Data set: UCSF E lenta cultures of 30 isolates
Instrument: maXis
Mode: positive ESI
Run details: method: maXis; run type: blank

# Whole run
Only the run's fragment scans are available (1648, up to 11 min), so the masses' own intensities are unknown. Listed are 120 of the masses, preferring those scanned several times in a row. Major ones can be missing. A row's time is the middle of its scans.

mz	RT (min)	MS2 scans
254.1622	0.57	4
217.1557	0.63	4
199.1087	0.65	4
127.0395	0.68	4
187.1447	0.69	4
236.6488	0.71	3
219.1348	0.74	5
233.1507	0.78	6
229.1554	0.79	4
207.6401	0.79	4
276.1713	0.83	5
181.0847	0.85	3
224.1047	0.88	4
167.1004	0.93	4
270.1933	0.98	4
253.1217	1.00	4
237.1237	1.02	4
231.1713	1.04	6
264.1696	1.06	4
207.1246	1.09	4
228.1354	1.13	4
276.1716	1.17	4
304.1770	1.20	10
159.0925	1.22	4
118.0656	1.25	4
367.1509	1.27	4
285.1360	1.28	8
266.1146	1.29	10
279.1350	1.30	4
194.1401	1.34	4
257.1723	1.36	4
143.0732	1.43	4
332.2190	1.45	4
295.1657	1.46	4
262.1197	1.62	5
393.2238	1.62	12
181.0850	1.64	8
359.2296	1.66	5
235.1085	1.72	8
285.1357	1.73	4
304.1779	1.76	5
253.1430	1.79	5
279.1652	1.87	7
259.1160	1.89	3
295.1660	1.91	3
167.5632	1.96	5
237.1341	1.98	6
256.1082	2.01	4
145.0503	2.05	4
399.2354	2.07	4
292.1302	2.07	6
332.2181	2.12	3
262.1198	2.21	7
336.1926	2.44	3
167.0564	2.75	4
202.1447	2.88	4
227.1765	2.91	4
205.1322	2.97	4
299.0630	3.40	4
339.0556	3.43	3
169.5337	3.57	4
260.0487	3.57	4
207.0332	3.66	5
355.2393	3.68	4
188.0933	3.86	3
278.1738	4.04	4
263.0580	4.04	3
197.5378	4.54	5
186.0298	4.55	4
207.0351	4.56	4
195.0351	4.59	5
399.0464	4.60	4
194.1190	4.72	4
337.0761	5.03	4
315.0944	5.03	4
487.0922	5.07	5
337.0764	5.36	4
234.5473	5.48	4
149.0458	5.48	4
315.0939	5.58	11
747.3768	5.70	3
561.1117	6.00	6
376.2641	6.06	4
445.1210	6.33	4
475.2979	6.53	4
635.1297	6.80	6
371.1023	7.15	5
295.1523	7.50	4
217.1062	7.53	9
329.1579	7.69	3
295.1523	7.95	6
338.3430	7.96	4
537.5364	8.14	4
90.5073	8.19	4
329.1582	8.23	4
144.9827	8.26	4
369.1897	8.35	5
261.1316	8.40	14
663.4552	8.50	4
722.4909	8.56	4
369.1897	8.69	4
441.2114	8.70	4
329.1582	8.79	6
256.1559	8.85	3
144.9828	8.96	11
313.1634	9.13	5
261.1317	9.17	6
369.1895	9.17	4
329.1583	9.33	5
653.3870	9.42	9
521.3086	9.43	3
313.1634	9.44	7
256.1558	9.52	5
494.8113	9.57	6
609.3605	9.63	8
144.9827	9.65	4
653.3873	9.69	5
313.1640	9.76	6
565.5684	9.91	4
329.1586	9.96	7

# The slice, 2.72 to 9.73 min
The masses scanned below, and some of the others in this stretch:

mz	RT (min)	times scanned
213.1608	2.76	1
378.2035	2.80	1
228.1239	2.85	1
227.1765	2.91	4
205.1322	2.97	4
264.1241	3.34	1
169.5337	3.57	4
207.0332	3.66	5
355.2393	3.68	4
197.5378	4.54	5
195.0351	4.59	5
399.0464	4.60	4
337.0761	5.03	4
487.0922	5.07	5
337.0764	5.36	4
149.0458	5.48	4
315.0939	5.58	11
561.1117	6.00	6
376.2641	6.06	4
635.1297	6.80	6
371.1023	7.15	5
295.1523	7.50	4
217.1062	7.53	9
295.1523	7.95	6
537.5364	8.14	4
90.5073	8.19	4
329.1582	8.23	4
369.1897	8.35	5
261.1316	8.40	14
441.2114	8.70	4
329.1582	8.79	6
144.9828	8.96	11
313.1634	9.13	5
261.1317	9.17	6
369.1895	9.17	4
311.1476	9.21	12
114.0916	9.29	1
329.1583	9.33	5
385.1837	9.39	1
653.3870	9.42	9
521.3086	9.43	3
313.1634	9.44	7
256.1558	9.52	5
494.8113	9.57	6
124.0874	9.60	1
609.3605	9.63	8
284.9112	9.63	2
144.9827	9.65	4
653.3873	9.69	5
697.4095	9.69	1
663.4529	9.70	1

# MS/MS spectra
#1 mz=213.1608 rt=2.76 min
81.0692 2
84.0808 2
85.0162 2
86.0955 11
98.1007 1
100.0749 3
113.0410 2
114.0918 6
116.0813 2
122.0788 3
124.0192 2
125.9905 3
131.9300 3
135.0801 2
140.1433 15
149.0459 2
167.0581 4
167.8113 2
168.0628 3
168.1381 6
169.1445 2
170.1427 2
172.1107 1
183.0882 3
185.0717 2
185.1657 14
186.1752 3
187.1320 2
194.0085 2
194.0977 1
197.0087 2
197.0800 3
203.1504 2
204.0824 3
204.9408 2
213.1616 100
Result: Ion formula probably C11H21N2O2+. Possibly formed in the source.

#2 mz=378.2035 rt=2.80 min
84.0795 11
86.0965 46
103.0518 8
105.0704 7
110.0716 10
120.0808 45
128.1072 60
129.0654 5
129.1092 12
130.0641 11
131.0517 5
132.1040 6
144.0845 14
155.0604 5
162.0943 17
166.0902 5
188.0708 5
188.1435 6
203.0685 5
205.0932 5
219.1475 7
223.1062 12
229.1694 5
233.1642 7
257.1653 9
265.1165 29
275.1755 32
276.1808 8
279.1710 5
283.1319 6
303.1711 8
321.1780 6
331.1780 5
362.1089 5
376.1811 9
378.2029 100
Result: Ion formula probably C17H29N3NaO5+. This ion alone may not settle the call.
Peak assignments: 86.0965: C5H12N+; 105.0704: C8H9+; 110.0716: C5H8N3+; 120.0808: C8H10N+; 128.1072: C7H14NO+; 129.0654: C5H9N2O2+; 155.0604: C10H7N2+; 188.0708: C11H10NO2+; 188.1435: C13H18N+; 203.0685: C10H12NaO3+; 219.1475: C11H20N2NaO+; 223.1062: C9H16N2NaO3+; 257.1653: C16H21N2O+; 265.1165: C11H18N2NaO4+; 275.1755: C16H23N2O2+; 279.1710: C15H23N2O3+ (loss of C2H6NNaO2); 303.1711: C17H23N2O3+; 321.1780: C15H26N2NaO4+ (loss of C2H3NO); 378.2029: C17H29N3NaO5+ (precursor)

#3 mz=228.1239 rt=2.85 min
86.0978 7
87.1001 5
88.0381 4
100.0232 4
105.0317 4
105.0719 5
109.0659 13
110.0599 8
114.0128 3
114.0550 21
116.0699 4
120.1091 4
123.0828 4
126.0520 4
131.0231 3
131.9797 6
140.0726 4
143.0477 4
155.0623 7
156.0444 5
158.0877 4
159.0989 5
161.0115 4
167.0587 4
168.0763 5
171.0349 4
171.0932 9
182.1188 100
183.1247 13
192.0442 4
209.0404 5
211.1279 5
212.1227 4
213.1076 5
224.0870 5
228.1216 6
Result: C11H18NO4+; most likely C11H17NO4 as [M+H]+. No structure assigned. Class: Carboxylic acids and derivatives.
Peak assignments: 109.0659: C7H9O+; 110.0599: C6H8NO+; 114.0550: C5H8NO2+; 182.1188: C10H16NO2+ (loss of CH2O2); 228.1216: C11H18NO4+ (precursor)

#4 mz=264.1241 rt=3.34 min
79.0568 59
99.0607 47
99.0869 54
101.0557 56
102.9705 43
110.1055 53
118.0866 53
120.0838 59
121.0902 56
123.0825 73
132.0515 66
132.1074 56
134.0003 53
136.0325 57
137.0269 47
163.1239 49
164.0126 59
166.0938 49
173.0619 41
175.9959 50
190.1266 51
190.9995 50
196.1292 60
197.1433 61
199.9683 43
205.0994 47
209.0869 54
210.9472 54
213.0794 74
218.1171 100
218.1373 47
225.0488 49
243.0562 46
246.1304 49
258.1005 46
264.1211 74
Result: Ion formula C14H18NO4+; adduct and structure open. Much of the strong signal is not assigned to this ion.

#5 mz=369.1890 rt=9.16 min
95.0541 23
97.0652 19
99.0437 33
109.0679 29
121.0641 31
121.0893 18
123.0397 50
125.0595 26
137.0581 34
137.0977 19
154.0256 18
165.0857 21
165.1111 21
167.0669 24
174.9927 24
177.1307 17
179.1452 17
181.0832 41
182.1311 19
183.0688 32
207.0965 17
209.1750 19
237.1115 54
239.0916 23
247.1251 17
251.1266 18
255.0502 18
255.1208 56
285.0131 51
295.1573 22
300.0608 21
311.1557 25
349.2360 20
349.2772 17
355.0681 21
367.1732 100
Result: Fragments with one fitting formula: 97.0652 C6H9O+.

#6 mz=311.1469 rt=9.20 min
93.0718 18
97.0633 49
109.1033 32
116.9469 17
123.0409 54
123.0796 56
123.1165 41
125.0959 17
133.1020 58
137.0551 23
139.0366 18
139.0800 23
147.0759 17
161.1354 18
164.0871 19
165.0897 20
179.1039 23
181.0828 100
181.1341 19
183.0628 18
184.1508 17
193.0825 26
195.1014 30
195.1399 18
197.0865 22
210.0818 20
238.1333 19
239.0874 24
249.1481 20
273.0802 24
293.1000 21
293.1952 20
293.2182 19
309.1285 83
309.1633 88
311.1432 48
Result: Ion formula probably C14H24NaO6+. This scan alone may not settle the call.

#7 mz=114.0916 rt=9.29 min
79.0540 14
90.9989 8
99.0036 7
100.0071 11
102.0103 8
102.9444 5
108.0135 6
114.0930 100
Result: Ion formula C6H12NO+; adduct and structure open. This scan alone may not settle the call.

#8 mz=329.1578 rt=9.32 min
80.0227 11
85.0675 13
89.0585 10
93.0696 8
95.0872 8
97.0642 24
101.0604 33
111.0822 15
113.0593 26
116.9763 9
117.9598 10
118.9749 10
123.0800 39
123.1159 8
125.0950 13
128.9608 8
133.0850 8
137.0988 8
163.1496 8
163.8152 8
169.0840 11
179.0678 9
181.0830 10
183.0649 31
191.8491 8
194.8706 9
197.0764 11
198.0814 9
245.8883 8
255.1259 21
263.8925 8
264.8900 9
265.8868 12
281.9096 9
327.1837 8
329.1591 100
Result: Ion formula probably C14H26NaO7+. This ion alone may not settle the call.

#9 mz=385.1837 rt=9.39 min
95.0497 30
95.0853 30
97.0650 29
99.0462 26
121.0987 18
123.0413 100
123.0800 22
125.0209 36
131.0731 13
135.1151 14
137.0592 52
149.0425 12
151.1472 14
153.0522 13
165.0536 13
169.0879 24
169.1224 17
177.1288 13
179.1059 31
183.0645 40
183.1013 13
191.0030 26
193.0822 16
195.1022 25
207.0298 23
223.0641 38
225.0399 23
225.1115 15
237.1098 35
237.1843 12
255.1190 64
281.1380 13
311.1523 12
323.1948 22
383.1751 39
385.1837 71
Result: Ion formula probably C19H29O8+. This scan alone may not settle the call.

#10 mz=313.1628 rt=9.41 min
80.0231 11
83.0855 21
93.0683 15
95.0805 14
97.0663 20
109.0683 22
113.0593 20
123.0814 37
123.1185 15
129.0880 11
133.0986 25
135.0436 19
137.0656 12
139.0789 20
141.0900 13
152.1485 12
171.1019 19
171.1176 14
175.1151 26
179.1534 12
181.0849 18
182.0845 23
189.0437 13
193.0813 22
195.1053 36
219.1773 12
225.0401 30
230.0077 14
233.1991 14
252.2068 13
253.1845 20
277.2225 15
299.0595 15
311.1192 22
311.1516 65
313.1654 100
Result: Mass differences fit C6H12O6 to 133.0986. Fragments with one fitting formula: 171.1176 C13H15+, 123.0814 C8H11O+, 83.0855 C6H11+.

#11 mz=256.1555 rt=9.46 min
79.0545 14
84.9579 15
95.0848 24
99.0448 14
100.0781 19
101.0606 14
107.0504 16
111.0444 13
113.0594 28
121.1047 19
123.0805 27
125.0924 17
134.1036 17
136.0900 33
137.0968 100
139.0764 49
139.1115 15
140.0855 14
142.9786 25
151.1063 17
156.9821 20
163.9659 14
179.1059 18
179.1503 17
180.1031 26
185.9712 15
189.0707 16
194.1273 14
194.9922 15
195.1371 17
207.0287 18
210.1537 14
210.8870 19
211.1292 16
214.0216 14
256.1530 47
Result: Ion formula probably C13H22NO4+.

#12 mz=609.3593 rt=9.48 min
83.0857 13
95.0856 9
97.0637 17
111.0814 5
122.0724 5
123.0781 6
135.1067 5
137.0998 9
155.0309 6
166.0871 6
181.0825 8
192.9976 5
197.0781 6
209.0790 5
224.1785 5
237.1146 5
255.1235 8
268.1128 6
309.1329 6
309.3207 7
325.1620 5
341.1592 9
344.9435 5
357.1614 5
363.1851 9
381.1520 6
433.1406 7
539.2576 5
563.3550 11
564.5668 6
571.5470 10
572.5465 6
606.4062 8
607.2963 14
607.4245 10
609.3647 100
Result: Ion formula probably C31H54NaO10+. This scan alone may not settle the call.

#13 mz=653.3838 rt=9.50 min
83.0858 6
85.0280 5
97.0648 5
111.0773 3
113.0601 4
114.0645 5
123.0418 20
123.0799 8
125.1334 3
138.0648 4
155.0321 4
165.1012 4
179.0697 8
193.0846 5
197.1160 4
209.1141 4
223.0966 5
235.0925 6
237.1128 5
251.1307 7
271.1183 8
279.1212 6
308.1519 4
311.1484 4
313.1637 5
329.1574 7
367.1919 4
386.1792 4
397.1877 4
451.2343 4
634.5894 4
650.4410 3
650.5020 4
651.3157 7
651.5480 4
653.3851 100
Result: Fragments with one fitting formula: 125.1334 C9H17+, 85.0280 C4H5O2+, 83.0858 C6H11+.

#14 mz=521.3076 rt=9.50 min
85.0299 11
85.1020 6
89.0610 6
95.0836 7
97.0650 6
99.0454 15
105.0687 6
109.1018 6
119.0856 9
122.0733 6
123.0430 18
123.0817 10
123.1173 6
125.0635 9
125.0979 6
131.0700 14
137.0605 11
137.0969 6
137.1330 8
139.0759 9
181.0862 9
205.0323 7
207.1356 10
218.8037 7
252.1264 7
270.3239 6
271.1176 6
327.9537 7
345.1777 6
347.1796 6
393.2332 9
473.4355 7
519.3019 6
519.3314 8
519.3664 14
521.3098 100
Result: Ion formula probably C27H46NaO8+. This scan alone may not settle the call.

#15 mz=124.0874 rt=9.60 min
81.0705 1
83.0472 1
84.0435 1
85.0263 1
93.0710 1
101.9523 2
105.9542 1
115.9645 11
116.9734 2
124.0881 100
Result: C6H10N3+; most likely C6H9N3 as [M+H]+. No structure assigned.

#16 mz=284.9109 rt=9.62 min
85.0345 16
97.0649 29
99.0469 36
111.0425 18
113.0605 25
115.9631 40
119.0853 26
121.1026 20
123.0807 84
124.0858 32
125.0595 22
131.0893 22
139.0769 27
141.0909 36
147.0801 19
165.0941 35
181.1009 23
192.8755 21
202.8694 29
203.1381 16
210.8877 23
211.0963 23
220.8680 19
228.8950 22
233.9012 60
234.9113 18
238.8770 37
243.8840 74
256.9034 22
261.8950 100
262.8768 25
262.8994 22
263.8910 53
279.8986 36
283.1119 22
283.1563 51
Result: No annotation.

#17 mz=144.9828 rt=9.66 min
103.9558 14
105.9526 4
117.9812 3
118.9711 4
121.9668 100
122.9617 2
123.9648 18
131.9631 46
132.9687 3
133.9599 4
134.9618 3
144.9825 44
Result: Reads as inorganic or metal-containing ion.

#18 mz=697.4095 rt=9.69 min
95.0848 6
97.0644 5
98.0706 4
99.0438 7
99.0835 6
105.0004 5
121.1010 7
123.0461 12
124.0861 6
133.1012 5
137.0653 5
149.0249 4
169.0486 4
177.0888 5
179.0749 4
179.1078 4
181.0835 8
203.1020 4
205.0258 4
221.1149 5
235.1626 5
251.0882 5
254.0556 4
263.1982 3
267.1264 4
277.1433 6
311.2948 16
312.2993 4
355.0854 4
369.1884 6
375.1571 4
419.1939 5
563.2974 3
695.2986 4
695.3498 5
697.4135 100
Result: Fragments with one fitting formula: 133.1012 C10H13+, 121.1010 C9H13+.

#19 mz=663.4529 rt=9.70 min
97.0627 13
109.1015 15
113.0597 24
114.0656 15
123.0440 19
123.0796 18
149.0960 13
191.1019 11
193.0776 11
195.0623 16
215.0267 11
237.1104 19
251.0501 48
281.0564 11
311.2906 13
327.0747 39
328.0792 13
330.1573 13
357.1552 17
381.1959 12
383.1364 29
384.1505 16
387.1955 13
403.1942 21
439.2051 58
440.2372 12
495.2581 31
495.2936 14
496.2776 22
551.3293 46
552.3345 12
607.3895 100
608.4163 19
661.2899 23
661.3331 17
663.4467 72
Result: Mass differences fit C4H8 to 607.3895. Fragments with one fitting formula: 114.0656 C4H8N3O+, 109.1015 C8H13+.

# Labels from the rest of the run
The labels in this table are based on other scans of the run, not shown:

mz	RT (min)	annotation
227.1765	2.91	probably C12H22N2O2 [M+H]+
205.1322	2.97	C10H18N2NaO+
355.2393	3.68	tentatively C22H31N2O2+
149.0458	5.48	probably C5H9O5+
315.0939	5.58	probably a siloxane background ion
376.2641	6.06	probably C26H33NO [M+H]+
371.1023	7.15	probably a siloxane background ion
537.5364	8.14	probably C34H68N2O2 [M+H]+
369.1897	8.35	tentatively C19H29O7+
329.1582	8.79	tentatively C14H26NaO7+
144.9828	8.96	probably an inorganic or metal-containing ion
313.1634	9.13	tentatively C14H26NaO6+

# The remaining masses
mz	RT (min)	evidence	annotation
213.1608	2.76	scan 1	tentatively C11H21N2O2+
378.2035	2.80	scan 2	tentatively C17H29N3NaO5+
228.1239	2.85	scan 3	probably C11H17NO4 [M+H]+
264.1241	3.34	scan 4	probably C14H18NO4+ (the spectrum may be mixed)
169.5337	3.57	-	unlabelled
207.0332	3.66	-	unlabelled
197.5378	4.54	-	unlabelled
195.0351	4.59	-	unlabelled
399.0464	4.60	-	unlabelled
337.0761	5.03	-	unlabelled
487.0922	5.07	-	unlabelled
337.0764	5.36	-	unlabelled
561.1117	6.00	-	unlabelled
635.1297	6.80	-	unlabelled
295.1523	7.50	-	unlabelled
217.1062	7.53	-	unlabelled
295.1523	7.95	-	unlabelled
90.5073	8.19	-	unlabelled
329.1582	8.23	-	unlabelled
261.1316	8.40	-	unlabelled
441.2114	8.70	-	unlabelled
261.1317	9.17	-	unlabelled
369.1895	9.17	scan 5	unlabelled
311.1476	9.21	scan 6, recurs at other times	tentatively C14H24NaO6+ (perhaps background, or a peak's tail)
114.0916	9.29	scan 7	probably C6H12NO+
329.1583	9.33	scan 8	tentatively C14H26NaO7+
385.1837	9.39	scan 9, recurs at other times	tentatively C19H29O8+ (perhaps background, or a peak's tail)
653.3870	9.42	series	likely an ethoxylated polymer, one of a series 44.026 Da apart in neutral mass
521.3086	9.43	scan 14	tentatively C27H46NaO8+, in a PEG-type series, so probably a contaminant
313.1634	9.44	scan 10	unlabelled
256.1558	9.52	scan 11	tentatively C13H22NO4+
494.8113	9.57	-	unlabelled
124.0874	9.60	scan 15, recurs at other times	probably C6H9N3 [M+H]+ (perhaps background, or a peak's tail)
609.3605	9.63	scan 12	tentatively C31H54NaO10+, in a PEG-type series, so probably a contaminant
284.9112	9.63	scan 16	unlabelled
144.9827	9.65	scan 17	probably an inorganic or metal-containing ion
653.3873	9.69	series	likely an ethoxylated polymer, one of a series 44.026 Da apart in neutral mass
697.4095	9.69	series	likely an ethoxylated polymer, one of a series 44.026 Da apart in neutral mass
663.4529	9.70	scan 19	unlabelled